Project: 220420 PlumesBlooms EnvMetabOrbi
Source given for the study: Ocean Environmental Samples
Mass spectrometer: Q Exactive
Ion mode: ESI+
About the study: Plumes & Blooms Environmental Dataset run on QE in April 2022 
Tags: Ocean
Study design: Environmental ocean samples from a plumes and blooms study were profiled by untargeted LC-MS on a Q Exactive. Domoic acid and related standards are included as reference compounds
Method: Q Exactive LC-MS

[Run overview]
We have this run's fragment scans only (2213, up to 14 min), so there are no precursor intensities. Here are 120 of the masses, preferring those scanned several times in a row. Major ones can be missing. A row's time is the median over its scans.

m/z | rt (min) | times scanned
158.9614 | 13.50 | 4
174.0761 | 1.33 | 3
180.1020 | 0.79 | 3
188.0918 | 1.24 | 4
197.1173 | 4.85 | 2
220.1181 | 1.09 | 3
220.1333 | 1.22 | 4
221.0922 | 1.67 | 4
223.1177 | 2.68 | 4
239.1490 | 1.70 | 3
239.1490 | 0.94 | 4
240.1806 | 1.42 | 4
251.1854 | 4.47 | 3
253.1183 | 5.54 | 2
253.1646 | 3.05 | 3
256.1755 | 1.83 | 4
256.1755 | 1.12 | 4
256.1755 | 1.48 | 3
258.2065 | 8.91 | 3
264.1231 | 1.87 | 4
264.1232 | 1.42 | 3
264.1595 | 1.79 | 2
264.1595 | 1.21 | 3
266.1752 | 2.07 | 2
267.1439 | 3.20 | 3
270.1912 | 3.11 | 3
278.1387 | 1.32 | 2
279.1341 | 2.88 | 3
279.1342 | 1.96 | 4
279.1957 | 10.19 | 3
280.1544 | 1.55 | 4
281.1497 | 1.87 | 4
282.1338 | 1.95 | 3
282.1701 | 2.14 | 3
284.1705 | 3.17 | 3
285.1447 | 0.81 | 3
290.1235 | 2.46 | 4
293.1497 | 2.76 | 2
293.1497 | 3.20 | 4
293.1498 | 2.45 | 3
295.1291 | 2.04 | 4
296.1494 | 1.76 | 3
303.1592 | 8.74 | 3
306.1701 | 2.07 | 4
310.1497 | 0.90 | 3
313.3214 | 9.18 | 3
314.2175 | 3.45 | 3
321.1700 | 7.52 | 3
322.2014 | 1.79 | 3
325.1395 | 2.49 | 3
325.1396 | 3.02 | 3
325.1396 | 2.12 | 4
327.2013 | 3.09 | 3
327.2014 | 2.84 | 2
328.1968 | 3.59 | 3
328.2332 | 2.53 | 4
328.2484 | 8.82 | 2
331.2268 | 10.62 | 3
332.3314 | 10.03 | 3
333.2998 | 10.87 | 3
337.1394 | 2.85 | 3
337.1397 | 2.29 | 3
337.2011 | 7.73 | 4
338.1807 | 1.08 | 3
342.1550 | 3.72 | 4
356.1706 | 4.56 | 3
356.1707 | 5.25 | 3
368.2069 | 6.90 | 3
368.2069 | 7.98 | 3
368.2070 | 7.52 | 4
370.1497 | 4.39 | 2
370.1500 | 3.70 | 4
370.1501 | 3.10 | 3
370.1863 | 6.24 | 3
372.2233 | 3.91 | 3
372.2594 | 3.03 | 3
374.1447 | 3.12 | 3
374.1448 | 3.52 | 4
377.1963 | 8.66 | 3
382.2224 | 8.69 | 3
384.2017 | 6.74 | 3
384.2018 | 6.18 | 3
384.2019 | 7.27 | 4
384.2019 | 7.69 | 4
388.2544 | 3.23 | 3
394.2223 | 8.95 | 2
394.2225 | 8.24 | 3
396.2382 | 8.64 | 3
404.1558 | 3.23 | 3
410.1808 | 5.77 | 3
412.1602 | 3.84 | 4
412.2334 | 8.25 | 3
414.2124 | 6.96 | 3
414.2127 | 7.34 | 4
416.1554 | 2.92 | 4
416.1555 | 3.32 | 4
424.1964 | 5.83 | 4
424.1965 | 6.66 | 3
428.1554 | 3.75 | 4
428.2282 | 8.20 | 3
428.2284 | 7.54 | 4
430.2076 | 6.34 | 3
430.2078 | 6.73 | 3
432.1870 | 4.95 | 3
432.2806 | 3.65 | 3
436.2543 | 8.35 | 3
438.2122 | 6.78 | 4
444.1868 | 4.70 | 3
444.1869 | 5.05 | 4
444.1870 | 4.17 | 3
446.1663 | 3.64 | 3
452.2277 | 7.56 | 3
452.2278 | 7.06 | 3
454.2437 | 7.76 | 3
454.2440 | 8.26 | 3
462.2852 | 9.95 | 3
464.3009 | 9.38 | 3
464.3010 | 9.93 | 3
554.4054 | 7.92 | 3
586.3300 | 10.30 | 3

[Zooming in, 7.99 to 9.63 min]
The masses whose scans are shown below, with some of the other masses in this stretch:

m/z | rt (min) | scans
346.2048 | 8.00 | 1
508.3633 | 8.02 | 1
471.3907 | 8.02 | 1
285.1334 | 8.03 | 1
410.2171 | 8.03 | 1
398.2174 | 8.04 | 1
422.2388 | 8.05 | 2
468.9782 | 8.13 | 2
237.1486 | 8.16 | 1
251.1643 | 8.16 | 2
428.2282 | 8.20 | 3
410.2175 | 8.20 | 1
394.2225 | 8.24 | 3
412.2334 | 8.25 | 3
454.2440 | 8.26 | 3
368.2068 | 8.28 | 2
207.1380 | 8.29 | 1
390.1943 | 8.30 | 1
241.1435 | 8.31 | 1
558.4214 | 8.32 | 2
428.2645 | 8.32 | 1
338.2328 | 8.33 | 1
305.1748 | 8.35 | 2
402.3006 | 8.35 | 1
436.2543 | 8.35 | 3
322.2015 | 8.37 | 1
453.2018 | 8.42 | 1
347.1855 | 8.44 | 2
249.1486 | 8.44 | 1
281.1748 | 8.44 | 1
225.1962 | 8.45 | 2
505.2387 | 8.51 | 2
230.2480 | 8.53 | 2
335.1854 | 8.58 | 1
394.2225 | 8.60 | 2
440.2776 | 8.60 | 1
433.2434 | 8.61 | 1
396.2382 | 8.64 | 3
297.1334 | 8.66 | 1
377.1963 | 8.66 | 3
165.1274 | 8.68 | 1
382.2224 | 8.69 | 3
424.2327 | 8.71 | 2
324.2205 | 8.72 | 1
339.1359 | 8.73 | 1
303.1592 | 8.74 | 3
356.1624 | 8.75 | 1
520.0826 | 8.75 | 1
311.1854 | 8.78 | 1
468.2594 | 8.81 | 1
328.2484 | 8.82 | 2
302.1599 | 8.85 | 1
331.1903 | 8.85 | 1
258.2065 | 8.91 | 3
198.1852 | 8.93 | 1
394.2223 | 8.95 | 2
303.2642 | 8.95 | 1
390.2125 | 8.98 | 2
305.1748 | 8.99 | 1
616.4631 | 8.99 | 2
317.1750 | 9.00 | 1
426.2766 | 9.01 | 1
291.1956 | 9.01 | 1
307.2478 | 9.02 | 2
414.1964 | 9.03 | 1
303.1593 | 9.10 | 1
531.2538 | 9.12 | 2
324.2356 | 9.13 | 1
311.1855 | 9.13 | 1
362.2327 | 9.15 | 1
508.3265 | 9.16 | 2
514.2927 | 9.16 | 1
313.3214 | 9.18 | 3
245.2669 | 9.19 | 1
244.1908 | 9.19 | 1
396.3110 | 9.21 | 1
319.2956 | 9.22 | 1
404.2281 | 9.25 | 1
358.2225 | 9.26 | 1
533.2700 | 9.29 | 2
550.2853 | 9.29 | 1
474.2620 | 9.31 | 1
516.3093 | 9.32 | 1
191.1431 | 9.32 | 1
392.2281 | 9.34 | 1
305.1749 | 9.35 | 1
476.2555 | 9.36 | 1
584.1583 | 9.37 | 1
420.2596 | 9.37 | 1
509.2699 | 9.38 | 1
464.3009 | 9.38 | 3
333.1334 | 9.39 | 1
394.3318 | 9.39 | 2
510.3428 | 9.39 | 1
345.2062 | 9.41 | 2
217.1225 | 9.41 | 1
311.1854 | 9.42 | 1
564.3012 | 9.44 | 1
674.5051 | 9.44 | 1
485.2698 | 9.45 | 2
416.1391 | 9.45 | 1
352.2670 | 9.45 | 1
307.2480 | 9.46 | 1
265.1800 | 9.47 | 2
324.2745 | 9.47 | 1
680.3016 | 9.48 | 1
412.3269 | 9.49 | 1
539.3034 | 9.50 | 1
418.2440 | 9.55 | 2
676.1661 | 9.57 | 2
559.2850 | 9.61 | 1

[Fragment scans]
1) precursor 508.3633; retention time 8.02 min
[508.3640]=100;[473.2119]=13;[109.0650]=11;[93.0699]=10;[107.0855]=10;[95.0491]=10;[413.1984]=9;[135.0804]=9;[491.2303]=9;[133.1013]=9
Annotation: Ion formula C29H50NO6+; adduct and structure open. A better scan would help confirm this. Confidence 0.92.
Peak formulas, by exact mass: 508.3640: precursor | 135.0804: C9H11O+ | 133.1013: C10H13+ | 109.0650: C7H9O+ | 107.0855: C8H11+ | 95.0491: C6H7O+ | 93.0699: C7H9+

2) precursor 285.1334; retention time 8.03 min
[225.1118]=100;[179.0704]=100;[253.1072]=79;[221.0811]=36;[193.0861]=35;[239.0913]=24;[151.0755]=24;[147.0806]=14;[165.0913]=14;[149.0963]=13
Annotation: C14H21O6+; most likely C14H20O6 as [M+H]+. No structure assigned. Confidence 0.99.
Peak formulas, by exact mass: 253.1072: C13H17O5+ (loss of CH4O) | 239.0913: C12H15O5+ (loss of C2H6O) | 225.1118: C12H17O4+ (loss of C2H4O2) | 221.0811: C12H13O4+ | 193.0861: C11H13O3+ (loss of C3H8O3) | 179.0704: C10H11O3+ | 165.0913: C10H13O2+ | 151.0755: C9H11O2+ | 149.0963: C10H13O+ | 147.0806: C10H11O+

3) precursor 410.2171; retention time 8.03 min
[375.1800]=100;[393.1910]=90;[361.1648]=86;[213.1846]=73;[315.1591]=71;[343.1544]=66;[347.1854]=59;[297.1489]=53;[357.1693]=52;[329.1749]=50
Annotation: C21H32NO7+; most likely C21H28O7 as [M+NH4]+. No structure assigned. Confidence 0.91.
Peak formulas, by exact mass: 393.1910: C21H29O7+ (loss of NH3) | 375.1800: C21H27O6+ (loss of H2O + NH3) | 361.1648: C20H25O6+ | 357.1693: C21H25O5+ (loss of 2 H2O + NH3) | 347.1854: C20H27O5+ (loss of CH5NO2) | 343.1544: C20H23O5+ | 329.1749: C20H25O4+ | 315.1591: C19H23O4+ | 297.1489: C19H21O3+ | 213.1846: C13H25O2+

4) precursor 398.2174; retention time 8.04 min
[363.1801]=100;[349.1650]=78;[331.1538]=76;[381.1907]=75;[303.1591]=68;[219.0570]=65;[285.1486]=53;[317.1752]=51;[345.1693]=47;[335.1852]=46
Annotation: C20H32NO7+; most likely C20H28O7 as [M+NH4]+. No structure assigned. Confidence 0.96.
Peak formulas, by exact mass: 381.1907: C20H29O7+ (loss of NH3) | 363.1801: C20H27O6+ (loss of H2O + NH3) | 349.1650: C19H25O6+ | 345.1693: C20H25O5+ (loss of 2 H2O + NH3) | 335.1852: C19H27O5+ (loss of CH5NO2) | 331.1538: C19H23O5+ | 317.1752: C19H25O4+ | 303.1591: C18H23O4+ | 285.1486: C18H21O3+

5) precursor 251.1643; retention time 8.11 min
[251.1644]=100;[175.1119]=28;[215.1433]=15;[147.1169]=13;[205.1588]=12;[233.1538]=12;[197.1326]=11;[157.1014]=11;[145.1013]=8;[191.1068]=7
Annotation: Ion formula C15H23O3+; adduct and structure open. Confidence 1.00.
Peak formulas, by exact mass: 251.1644: precursor | 233.1538: C15H21O2+ (loss of H2O) | 215.1433: C15H19O+ (loss of 2 H2O) | 205.1588: C14H21O+ (loss of CH2O2) | 197.1326: C15H17+ (loss of 3 H2O) | 191.1068: C12H15O2+ (loss of C3H8O) | 175.1119: C12H15O+ (loss of C3H8O2) | 157.1014: C12H13+ | 147.1169: C11H15+ | 145.1013: C11H13+

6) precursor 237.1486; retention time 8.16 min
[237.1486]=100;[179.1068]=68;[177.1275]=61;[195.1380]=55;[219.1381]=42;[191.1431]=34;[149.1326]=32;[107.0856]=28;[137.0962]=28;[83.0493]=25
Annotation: C14H21O3+; most likely C14H20O3 as [M+H]+. No structure assigned. Confidence 0.78.
Peak formulas, by exact mass: 237.1486: precursor | 219.1381: C14H19O2+ (loss of H2O) | 195.1380: C12H19O2+ (loss of C2H2O) | 191.1431: C13H19O+ (loss of CH2O2) | 179.1068: C11H15O2+ (loss of C3H6O) | 177.1275: C12H17O+ (loss of C2H4O2) | 149.1326: C11H17+ (loss of C3H4O3) | 137.0962: C9H13O+ | 107.0856: C8H11+ | 83.0493: C5H7O+

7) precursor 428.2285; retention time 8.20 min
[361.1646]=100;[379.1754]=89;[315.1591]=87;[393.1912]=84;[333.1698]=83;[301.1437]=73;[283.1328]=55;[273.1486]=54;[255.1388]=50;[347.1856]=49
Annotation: C21H34NO8+; most likely C21H30O8 as [M+NH4]+. No structure assigned. Confidence 0.95.
Peak formulas, by exact mass: 393.1912: C21H29O7+ (loss of H2O + NH3) | 379.1754: C20H27O7+ | 361.1646: C20H25O6+ | 347.1856: C20H27O5+ | 333.1698: C19H25O5+ | 315.1591: C19H23O4+ | 301.1437: C18H21O4+ | 283.1328: C18H19O3+

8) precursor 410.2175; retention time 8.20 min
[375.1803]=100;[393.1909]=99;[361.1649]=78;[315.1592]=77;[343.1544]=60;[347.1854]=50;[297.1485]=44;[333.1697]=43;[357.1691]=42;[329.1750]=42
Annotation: C21H32NO7+; most likely C21H28O7 as [M+NH4]+. No structure assigned. Confidence 0.96.
Peak formulas, by exact mass: 393.1909: C21H29O7+ (loss of NH3) | 375.1803: C21H27O6+ (loss of H2O + NH3) | 361.1649: C20H25O6+ | 357.1691: C21H25O5+ (loss of 2 H2O + NH3) | 347.1854: C20H27O5+ (loss of CH5NO2) | 343.1544: C20H23O5+ | 333.1697: C19H25O5+ (loss of C2H7NO2) | 329.1750: C20H25O4+ | 315.1592: C19H23O4+ | 297.1485: C19H21O3+

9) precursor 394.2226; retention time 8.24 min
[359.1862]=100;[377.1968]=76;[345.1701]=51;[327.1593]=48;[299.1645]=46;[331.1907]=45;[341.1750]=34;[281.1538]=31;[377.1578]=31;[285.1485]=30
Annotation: C21H32NO6+; most likely C21H28O6 as [M+NH4]+. No structure assigned. Confidence 0.98.
Peak formulas, by exact mass: 377.1968: C21H29O6+ (loss of NH3) | 359.1862: C21H27O5+ (loss of H2O + NH3) | 345.1701: C20H25O5+ | 341.1750: C21H25O4+ (loss of 2 H2O + NH3) | 331.1907: C20H27O4+ (loss of CH5NO2) | 327.1593: C20H23O4+ | 299.1645: C19H23O3+ | 285.1485: C18H21O3+ | 281.1538: C19H21O2+

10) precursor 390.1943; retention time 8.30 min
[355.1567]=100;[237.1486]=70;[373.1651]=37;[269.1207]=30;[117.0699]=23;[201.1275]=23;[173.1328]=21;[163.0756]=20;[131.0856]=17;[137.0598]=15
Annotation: Losses from the precursor: H2O + NH3 to 355.1567. Low-mass fragments fit 173.1328 C13H17+, 137.0598 C8H9O2+, 131.0856 C10H11+, 117.0699 C9H9+.

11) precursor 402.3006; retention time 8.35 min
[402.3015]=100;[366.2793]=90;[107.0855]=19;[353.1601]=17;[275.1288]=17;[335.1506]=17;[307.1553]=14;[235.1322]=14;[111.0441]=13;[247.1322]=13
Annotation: Tentative composition C25H40NO3+. Confidence 0.82.
Peak formulas, by exact mass: 402.3015: precursor | 366.2793: C25H36NO+ (loss of 2 H2O) | 247.1322: C15H19O3+ | 235.1322: C14H19O3+ | 111.0441: C6H7O2+ | 107.0855: C8H11+

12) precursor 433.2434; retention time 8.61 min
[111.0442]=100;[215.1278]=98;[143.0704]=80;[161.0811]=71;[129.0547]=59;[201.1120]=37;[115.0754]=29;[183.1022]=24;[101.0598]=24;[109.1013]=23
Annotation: C21H37O9+; most likely C21H36O9 as [M+H]+. No structure assigned. Confidence 0.71.
Peak formulas, by exact mass: 215.1278: C11H19O4+ | 201.1120: C10H17O4+ | 183.1022: C10H15O3+ | 161.0811: C7H13O4+ | 143.0704: C7H11O3+ | 129.0547: C6H9O3+ | 115.0754: C6H11O2+ | 111.0442: C6H7O2+ | 109.1013: C8H13+ | 101.0598: C5H9O2+

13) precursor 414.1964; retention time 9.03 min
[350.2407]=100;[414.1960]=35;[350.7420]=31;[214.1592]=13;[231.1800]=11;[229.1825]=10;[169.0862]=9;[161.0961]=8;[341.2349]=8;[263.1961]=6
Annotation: Low-mass fragments fit 169.0862 C9H13O3+.

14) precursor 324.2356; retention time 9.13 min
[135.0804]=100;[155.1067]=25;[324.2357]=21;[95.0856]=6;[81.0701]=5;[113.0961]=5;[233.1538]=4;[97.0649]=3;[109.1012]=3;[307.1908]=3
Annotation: Low-mass fragments fit 135.0804 C9H11O+, 95.0856 C7H11+, 81.0701 C6H9+. Candidate ion formulas, none certain: C19H34NOS+, score 0.38.

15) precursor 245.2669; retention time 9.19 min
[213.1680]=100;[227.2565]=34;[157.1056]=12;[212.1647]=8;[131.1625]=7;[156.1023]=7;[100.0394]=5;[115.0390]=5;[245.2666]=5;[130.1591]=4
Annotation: Tentative composition C15H34NO+. What was isolated is the M+1 isotope of that ion.

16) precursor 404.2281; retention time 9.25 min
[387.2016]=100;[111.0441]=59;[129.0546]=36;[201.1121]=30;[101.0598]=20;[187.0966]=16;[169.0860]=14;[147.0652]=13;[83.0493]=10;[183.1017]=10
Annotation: C19H34NO8+; most likely C19H30O8 as [M+NH4]+. No structure assigned. Confidence 0.98.
Peak formulas, by exact mass: 387.2016: C19H31O8+ (loss of NH3) | 201.1121: C10H17O4+ | 187.0966: C9H15O4+ | 183.1017: C10H15O3+ | 169.0860: C9H13O3+ | 147.0652: C6H11O4+ | 129.0546: C6H9O3+ | 111.0441: C6H7O2+ | 101.0598: C5H9O2+ | 83.0493: C5H7O+

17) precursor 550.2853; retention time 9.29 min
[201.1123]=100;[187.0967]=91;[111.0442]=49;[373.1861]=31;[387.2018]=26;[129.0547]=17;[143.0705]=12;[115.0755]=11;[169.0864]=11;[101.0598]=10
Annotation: C25H44NO12+; most likely C25H40O12 as [M+NH4]+. No structure assigned. Confidence 0.97. Class: Carboxylic acids and derivatives.
Peak formulas, by exact mass: 387.2018: C19H31O8+ | 373.1861: C18H29O8+ | 201.1123: C10H17O4+ | 187.0967: C9H15O4+ | 169.0864: C9H13O3+ | 143.0705: C7H11O3+ | 129.0547: C6H9O3+ | 115.0755: C6H11O2+ | 111.0442: C6H7O2+ | 101.0598: C5H9O2+

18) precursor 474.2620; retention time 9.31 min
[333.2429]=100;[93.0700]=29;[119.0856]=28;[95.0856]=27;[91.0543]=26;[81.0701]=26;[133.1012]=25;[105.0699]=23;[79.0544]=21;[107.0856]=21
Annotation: LPE 18:4, C23H40NO7P, [M+H]+; lysophosphatidylethanolamine by its class-specific fragments.
Peak formulas, by exact mass: 333.2429: C21H33O3+ | 133.1012: C10H13+ | 119.0856: C9H11+ | 107.0856: C8H11+ | 105.0699: C8H9+ | 95.0856: C7H11+ | 93.0700: C7H9+ | 91.0543: C7H7+ | 81.0701: C6H9+ | 79.0544: C6H7+

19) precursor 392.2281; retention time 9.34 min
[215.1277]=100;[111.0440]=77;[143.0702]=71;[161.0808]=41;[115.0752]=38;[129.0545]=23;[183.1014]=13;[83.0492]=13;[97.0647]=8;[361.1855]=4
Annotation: C18H34NO8+; most likely C18H30O8 as [M+NH4]+. No structure assigned. Confidence 1.00.
Chance of each structure for C18H30O8 [M+NH4]+: COC(=O)CCCCC(=O)OCCCCOC(=O)CCCCC(=O)OC, p=31% | something else, p=69%
Peak formulas, by exact mass: 215.1277: C11H19O4+ | 183.1014: C10H15O3+ | 161.0808: C7H13O4+ | 143.0702: C7H11O3+ | 129.0545: C6H9O3+ | 115.0752: C6H11O2+ | 111.0440: C6H7O2+ | 97.0647: C6H9O+ | 83.0492: C5H7O+

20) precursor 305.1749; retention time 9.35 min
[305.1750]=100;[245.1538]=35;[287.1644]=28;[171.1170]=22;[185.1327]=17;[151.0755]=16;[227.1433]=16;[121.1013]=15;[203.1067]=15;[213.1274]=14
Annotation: Ion formula C18H25O4+; adduct and structure open. Confidence 1.00.
Peak formulas, by exact mass: 305.1750: precursor | 287.1644: C18H23O3+ (loss of H2O) | 245.1538: C16H21O2+ (loss of C2H4O2) | 227.1433: C16H19O+ (loss of C2H6O3) | 213.1274: C15H17O+ (loss of C3H8O3) | 203.1067: C13H15O2+ | 185.1327: C14H17+ | 171.1170: C13H15+ | 151.0755: C9H11O2+ | 121.1013: C9H13+

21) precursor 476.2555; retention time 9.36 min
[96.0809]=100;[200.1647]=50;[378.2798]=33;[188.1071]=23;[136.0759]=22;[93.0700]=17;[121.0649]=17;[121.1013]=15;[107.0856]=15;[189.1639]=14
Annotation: Losses from the precursor: H3PO4 to 378.2798. Low-mass fragments fit 136.0759 C8H10NO+, 121.1013 C9H13+, 121.0649 C8H9O+, 107.0856 C8H11+, 96.0809 C6H10N+, 93.0700 C7H9+. Often a marker: 136.0759 (tyrosine immonium); isomers are possible. Candidate ion formulas, none certain: C26H39NO5P+, score 0.09.

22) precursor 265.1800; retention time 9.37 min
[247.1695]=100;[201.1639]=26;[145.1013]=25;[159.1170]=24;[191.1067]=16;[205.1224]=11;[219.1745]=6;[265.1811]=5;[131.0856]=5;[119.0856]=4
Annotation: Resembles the [M+H]+ spectrum of parthenolide (C=C1C(=O)OC2C1CCC(C)=CCCC1(C)OC21, m/z 249.1485); the precursor differs by +CH4. Formula C16H24O3, [M+H]+. Treat the relationship as a lead only.
Peak formulas, by exact mass: 265.1811: precursor | 247.1695: C16H23O2+ (loss of H2O) | 219.1745: C15H23O+ (loss of CH2O2) | 205.1224: C13H17O2+ (loss of C3H8O) | 201.1639: C15H21+ (loss of CH2O2 + H2O) | 191.1067: C12H15O2+ (loss of C4H10O) | 159.1170: C12H15+ | 145.1013: C11H13+ | 131.0856: C10H11+ | 119.0856: C9H11+

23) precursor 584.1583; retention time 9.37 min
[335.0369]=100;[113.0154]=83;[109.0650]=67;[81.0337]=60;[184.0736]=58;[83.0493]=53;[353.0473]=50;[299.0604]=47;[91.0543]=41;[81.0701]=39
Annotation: Low-mass fragments fit 109.0650 C7H9O+, 91.0543 C7H7+, 83.0493 C5H7O+, 81.0701 C6H9+, 81.0337 C5H5O+. Often a marker: 91.0543 (benzyl or tropylium); isomers are possible.

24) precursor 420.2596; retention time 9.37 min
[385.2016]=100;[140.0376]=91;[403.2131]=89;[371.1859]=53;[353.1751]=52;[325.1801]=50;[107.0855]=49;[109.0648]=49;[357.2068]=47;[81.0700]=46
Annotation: C20H38NO8+; most likely C20H34O8 as [M+NH4]+. No structure assigned. A better scan would help confirm this. Confidence 0.88.
Peak formulas, by exact mass: 109.0648: C7H9O+ | 107.0855: C8H11+ | 81.0700: C6H9+

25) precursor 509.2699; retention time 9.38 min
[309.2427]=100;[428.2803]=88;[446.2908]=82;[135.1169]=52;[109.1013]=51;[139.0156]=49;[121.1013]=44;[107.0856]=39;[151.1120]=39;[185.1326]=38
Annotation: Low-mass fragments fit 151.1120 C10H15O+, 135.1169 C10H15+, 121.1013 C9H13+, 109.1013 C8H13+, 107.0856 C8H11+.

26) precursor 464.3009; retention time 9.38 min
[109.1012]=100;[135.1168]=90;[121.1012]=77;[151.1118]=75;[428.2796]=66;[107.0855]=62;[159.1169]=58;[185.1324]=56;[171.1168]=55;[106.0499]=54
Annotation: Ion formula C26H42NO6+; adduct and structure open. Confidence 1.00.
Peak formulas, by exact mass: 428.2796: C26H38NO4+ (loss of 2 H2O) | 185.1324: C14H17+ | 171.1168: C13H15+ | 159.1169: C12H15+ | 151.1118: C10H15O+ | 135.1168: C10H15+ | 121.1012: C9H13+ | 109.1012: C8H13+ | 107.0855: C8H11+ | 106.0499: C3H8NO3+

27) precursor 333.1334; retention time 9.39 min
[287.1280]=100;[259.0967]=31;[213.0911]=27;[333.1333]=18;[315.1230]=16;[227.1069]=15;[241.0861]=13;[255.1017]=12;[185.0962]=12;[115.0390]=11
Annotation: C18H21O6+; most likely C18H20O6 as [M+H]+. No structure assigned. Confidence 0.90.
Peak formulas, by exact mass: 333.1333: precursor | 315.1230: C18H19O5+ (loss of H2O) | 287.1280: C17H19O4+ (loss of CH2O2) | 259.0967: C15H15O4+ (loss of C3H6O2) | 255.1017: C16H15O3+ (loss of C2H6O3) | 241.0861: C15H13O3+ (loss of C3H8O3) | 227.1069: C15H15O2+ | 213.0911: C14H13O2+ | 185.0962: C13H13O+ | 115.0390: C5H7O3+

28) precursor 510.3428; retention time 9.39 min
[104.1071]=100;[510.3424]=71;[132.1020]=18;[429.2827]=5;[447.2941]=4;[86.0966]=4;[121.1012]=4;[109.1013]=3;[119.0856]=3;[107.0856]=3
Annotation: [M+H]+ of C28H47NO7; probably LDGCC 18:4, CCC=CCC=CCC=CCC=CCCCCC(=O)OCC(O)COC(OCC[N+](C)(C)C)C(=O)[O-] or a near isomer. Confidence 0.74.
Peak formulas, by exact mass: 510.3424: precursor | 132.1020: C6H14NO2+ | 121.1012: C9H13+ | 104.1071: C5H14NO+ | 86.0966: C5H12N+

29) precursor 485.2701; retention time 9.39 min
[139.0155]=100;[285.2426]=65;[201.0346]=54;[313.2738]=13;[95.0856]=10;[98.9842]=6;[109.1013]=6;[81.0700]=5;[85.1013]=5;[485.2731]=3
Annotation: Low-mass fragments fit 109.1013 C8H13+, 95.0856 C7H11+, 81.0700 C6H9+.

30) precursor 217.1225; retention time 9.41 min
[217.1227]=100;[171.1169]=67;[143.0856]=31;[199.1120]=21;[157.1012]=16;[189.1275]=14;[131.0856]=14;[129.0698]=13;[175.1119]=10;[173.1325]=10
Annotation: Ion formula C14H17O2+; adduct and structure open. Confidence 1.00.
Peak formulas, by exact mass: 217.1227: precursor | 199.1120: C14H15O+ (loss of H2O) | 189.1275: C13H17O+ (loss of CO) | 175.1119: C12H15O+ (loss of C2H2O) | 173.1325: C13H17+ (loss of CO2) | 171.1169: C13H15+ (loss of CH2O2) | 157.1012: C12H13+ (loss of C2H4O2) | 143.0856: C11H11+ (loss of C3H6O2) | 131.0856: C10H11+ (loss of C4H6O2) | 129.0698: C10H9+ (loss of C4H8O2)

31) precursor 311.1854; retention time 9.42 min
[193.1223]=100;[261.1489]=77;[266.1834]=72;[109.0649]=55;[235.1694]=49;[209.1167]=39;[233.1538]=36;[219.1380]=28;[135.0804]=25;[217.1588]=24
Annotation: C17H27O5+; most likely C17H26O5 as [M+H]+. No structure assigned. Confidence 0.89.
Peak formulas, by exact mass: 261.1489: C16H21O3+ | 235.1694: C15H23O2+ (loss of C2H4O3) | 233.1538: C15H21O2+ (loss of C2H6O3) | 219.1380: C14H19O2+ (loss of C3H8O3) | 217.1588: C15H21O+ (loss of C2H6O4) | 209.1167: C12H17O3+ | 193.1223: C12H17O2+ | 135.0804: C9H11O+ | 109.0649: C7H9O+

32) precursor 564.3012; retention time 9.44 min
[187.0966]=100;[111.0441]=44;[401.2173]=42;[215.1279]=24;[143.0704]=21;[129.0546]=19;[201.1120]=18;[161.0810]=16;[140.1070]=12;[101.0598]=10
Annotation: C26H46NO12+; most likely C26H42O12 as [M+NH4]+. No structure assigned. Confidence 0.99. Class: Carboxylic acids and derivatives.
Peak formulas, by exact mass: 401.2173: C20H33O8+ | 215.1279: C11H19O4+ | 201.1120: C10H17O4+ | 187.0966: C9H15O4+ | 161.0810: C7H13O4+ | 143.0704: C7H11O3+ | 129.0546: C6H9O3+ | 111.0441: C6H7O2+ | 101.0598: C5H9O2+

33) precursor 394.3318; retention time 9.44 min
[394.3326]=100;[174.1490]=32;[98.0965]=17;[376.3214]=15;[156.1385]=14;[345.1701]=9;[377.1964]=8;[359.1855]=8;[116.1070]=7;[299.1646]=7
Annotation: Tentative composition C24H44NO3+. A better scan would help confirm this. Confidence 0.82.
Peak formulas, by exact mass: 394.3326: precursor | 376.3214: C24H42NO2+ (loss of H2O) | 174.1490: C9H20NO2+ | 156.1385: C9H18NO+ | 116.1070: C6H14NO+ | 98.0965: C6H12N+

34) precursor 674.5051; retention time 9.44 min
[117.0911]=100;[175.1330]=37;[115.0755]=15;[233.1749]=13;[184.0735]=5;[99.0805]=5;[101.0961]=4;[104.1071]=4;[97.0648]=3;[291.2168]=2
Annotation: Likely PPG (11), CC(O)COC(C)COC(C)COC(C)COC(C)COC(C)COC(C)COC(C)COC(C)COC(C)COC(C)CO (C33H68O12, [M+NH4]+). Confidence 0.71.
Chance of each structure for C33H68O12 [M+NH4]+: PPG (11), CC(O)COC(C)COC(C)COC(C)COC(C)COC(C)COC(C)COC(C)COC(C)COC(C)COC(C)CO, p=71% | something else, p=29%
Peak formulas, by exact mass: 233.1749: C12H25O4+ | 175.1330: C9H19O3+ | 117.0911: C6H13O2+ | 115.0755: C6H11O2+ | 101.0961: C6H13O+ | 99.0805: C6H11O+

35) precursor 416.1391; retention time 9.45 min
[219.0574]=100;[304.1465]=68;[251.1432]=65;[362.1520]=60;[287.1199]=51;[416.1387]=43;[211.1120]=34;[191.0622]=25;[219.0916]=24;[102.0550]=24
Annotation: Tentative composition C20H28Cl2NO4+. Confidence 0.61.
Peak formulas, by exact mass: 416.1387: precursor | 362.1520: C20H25ClNO3+ | 304.1465: C18H23ClNO+ | 287.1199: C18H20ClO+ | 251.1432: C18H19O+ | 219.0574: C13H12ClO+ | 211.1120: C15H15O+ | 191.0622: C12H12Cl+ | 102.0550: C4H8NO2+

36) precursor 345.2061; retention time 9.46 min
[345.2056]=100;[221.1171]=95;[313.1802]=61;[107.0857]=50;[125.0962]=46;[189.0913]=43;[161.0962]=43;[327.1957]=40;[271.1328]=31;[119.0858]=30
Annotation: Ion formula C21H29O4+; adduct and structure open. Confidence 1.00.
Peak formulas, by exact mass: 345.2056: precursor | 327.1957: C21H27O3+ (loss of H2O) | 313.1802: C20H25O3+ (loss of CH4O) | 271.1328: C17H19O3+ (loss of C4H10O) | 221.1171: C13H17O3+ | 189.0913: C12H13O2+ | 161.0962: C11H13O+ | 125.0962: C8H13O+ | 119.0858: C9H11+ | 107.0857: C8H11+

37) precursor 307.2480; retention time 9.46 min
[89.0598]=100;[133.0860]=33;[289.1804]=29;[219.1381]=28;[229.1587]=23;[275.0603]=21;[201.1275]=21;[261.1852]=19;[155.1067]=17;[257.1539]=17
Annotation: Ion formula C16H35O5+; adduct and structure open. A better scan would help confirm this.

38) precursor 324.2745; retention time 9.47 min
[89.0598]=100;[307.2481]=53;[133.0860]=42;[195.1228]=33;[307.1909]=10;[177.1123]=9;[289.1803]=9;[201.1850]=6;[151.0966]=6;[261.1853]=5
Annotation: [M+NH4]+ of C16H34O5; best candidate, uncertain: CCCCCCCCOCCOCCOCCOCCO. Confidence 0.69. Class: Organooxygen compounds.
Chance of each structure for C16H34O5 [M+NH4]+: CCCCCCCCOCCOCCOCCOCCO, p=69% | something else, p=31%
Peak formulas, by exact mass: 307.2481: C16H35O5+ (loss of NH3) | 195.1228: C8H19O5+ | 177.1123: C8H17O4+ | 151.0966: C6H15O4+ | 133.0860: C6H13O3+ | 89.0598: C4H9O2+

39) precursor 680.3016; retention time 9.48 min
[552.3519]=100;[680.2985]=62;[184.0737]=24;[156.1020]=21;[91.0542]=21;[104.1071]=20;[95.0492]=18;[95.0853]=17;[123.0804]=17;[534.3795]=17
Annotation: Low-mass fragments fit 156.1020 C8H14NO2+, 123.0804 C8H11O+, 104.1071 C5H14NO+, 95.0853 C7H11+, 95.0492 C6H7O+, 91.0542 C7H7+. Often a marker: 104.1071 (choline), 91.0542 (benzyl or tropylium); isomers are possible.

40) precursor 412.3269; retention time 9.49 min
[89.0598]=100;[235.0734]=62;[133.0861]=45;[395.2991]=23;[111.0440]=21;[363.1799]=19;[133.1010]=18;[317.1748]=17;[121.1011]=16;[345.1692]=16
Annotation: C20H46NO7+; most likely C20H42O7 as [M+NH4]+. No structure assigned. Confidence 0.92. Class: Organooxygen compounds. A better scan would help confirm this.
Chance of each structure for C20H42O7 [M+NH4]+: CCCCCCCCOCCOCCOCCOCCOCCOCCO, p=34% | CCCCC(CC)COCCOCCOCCOCCOCCOCCO, p=3% | something else, p=63%
Peak formulas, by exact mass: 133.1010: C10H13+ | 133.0861: C6H13O3+ | 121.1011: C9H13+ | 111.0440: C6H7O2+ | 89.0598: C4H9O2+

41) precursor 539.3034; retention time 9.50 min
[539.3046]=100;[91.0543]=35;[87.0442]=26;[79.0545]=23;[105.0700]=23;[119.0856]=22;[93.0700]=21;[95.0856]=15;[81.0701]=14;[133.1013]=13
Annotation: Candidate ion formulas, none certain: C29H47O7S+, score 0.68. Top candidate: [M+H]+ of C29H46O7S. If C29H47O7S+: fragment formulas: 133.1013 C10H13+, 119.0856 C9H11+, 105.0700 C8H9+, 95.0856 C7H11+, 93.0700 C7H9+, 91.0543 C7H7+, 87.0442 C4H7O2+, 81.0701 C6H9+, 79.0545 C6H7+.

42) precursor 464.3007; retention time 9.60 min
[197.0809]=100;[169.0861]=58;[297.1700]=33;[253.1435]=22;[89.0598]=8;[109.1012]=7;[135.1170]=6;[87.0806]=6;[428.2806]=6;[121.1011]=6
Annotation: Ion formula C26H42NO6+; adduct and structure open. Confidence 0.99.
Peak formulas, by exact mass: 428.2806: C26H38NO4+ (loss of 2 H2O) | 297.1700: C16H25O5+ | 253.1435: C14H21O4+ | 197.0809: C10H13O4+ | 169.0861: C9H13O3+ | 135.1170: C10H15+ | 121.1011: C9H13+ | 109.1012: C8H13+ | 87.0806: C5H11O+

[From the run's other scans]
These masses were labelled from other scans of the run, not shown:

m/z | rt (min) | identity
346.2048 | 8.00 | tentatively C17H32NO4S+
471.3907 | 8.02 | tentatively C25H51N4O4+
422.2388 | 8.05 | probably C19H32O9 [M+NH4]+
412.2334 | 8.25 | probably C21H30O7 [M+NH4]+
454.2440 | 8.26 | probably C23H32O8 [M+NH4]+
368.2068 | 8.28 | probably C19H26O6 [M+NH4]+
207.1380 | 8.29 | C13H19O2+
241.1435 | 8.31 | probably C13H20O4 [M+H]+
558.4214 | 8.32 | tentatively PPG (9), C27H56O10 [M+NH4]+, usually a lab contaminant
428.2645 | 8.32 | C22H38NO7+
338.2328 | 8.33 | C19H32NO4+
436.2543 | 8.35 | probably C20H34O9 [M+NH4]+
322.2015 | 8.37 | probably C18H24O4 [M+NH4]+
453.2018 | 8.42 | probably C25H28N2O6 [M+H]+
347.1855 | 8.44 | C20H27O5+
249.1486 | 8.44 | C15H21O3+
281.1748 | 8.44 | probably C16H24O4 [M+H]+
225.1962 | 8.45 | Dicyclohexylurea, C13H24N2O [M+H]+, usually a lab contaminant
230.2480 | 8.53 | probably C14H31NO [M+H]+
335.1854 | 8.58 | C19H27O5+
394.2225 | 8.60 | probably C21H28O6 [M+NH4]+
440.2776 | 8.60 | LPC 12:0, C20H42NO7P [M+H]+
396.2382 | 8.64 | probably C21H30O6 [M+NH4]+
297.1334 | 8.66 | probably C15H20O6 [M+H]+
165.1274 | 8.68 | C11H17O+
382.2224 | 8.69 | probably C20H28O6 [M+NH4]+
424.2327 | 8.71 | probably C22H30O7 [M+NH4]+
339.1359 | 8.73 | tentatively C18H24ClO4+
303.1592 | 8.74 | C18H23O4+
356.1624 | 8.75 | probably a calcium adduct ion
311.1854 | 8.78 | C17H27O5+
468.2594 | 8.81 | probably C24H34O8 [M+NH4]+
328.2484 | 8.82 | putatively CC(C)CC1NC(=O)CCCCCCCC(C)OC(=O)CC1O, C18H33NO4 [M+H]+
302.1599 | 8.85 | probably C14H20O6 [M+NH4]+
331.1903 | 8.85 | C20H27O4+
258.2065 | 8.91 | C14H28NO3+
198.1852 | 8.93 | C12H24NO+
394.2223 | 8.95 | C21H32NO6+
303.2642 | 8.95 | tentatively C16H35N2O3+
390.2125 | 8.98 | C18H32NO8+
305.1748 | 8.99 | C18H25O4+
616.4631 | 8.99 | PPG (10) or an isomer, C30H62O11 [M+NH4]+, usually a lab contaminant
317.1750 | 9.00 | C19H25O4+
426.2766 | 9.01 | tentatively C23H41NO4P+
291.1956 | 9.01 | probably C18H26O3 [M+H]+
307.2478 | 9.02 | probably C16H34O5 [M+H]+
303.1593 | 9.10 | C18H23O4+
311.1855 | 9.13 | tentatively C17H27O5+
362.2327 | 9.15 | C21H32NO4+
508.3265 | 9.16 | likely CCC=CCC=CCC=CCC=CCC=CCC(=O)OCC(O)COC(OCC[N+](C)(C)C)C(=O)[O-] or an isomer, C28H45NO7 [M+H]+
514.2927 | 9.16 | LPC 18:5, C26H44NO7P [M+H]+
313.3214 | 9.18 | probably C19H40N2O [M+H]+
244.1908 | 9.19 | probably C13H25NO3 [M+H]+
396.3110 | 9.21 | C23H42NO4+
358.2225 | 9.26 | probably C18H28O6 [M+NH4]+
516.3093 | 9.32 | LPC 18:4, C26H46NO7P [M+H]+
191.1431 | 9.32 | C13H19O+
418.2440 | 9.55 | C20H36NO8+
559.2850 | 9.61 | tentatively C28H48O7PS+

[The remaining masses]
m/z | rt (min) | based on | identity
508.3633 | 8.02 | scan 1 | probably C29H50NO6+
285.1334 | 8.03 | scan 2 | probably C14H20O6 [M+H]+
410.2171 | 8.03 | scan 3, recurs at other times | probably C21H28O7 [M+NH4]+ (perhaps background, or a peak's tail)
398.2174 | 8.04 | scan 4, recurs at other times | probably C20H28O7 [M+NH4]+ (perhaps background, or a peak's tail)
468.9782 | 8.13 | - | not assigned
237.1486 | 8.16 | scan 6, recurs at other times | probably C14H20O3 [M+H]+ (perhaps background, or a peak's tail)
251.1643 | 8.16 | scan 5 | C15H23O3+
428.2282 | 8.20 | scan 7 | probably C21H30O8 [M+NH4]+
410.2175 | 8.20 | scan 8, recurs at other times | probably C21H28O7 [M+NH4]+ (perhaps background, or a peak's tail)
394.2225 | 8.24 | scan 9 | probably C21H28O6 [M+NH4]+
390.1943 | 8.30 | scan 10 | not assigned
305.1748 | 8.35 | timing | probably [M+H]+ of the molecule that gives 322.2015 (C18H24O4)
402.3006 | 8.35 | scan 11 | tentatively C25H40NO3+
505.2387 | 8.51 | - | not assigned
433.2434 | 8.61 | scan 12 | probably C21H36O9 [M+H]+
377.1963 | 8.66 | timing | probably [M+H]+ of the molecule that gives 394.2225 (C21H28O6)
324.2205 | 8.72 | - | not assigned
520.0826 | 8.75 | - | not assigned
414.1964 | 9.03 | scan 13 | not assigned
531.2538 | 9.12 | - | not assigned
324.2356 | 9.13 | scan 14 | not assigned
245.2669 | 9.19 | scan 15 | perhaps an isotope peak of C15H34NO+
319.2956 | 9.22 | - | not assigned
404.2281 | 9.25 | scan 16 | probably C19H30O8 [M+NH4]+
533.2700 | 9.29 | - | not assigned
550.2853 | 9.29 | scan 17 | probably C25H40O12 [M+NH4]+
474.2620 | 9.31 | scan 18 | LPE 18:4, C23H40NO7P [M+H]+
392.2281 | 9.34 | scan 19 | probably C18H30O8 [M+NH4]+
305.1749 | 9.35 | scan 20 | C18H25O4+
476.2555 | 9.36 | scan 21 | not assigned
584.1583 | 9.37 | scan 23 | not assigned
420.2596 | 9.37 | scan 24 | probably C20H34O8 [M+NH4]+
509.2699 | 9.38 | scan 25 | not assigned
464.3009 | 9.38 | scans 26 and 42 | C26H42NO6+
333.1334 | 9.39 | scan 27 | probably C18H20O6 [M+H]+
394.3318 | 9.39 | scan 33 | tentatively C24H44NO3+
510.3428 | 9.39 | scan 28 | likely LDGCC 18:4 or an isomer, C28H47NO7 [M+H]+
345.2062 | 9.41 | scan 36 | C21H29O4+
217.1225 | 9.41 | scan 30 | C14H17O2+
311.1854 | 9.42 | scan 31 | probably C17H26O5 [M+H]+
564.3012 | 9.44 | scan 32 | probably C26H42O12 [M+NH4]+
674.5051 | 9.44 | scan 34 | likely PPG (11), C33H68O12 [M+NH4]+, usually a lab contaminant
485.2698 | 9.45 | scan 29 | not assigned
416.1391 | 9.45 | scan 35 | tentatively C20H28Cl2NO4+
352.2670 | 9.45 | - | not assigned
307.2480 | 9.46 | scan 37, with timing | probably [M+H]+ of the molecule that gives 324.2745 (tentatively CCCCCCCCOCCOCCOCCOCCO), usually a lab contaminant
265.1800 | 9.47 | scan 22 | probably C16H24O3 [M+H]+
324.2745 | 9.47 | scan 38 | tentatively CCCCCCCCOCCOCCOCCOCCO, C16H34O5 [M+NH4]+, usually a lab contaminant
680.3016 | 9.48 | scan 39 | not assigned
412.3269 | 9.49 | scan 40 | probably C20H42O7 [M+NH4]+
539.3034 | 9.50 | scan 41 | not assigned
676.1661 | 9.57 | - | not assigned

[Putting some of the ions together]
- At 8.37 min, 2 masses probably come from one molecule, C18H24O4: 322.2015 [M+NH4]+ and 305.1748 [M+H]+.
- At 8.60 min, 2 masses probably come from one molecule, C21H28O6: 394.2225 [M+NH4]+ and 377.1963 [M+H]+.
- At 9.47 min, 2 masses probably come from one molecule, tentatively CCCCCCCCOCCOCCOCCOCCO (C16H34O5), usually a lab contaminant: 324.2745 [M+NH4]+ and 307.2480 [M+H]+.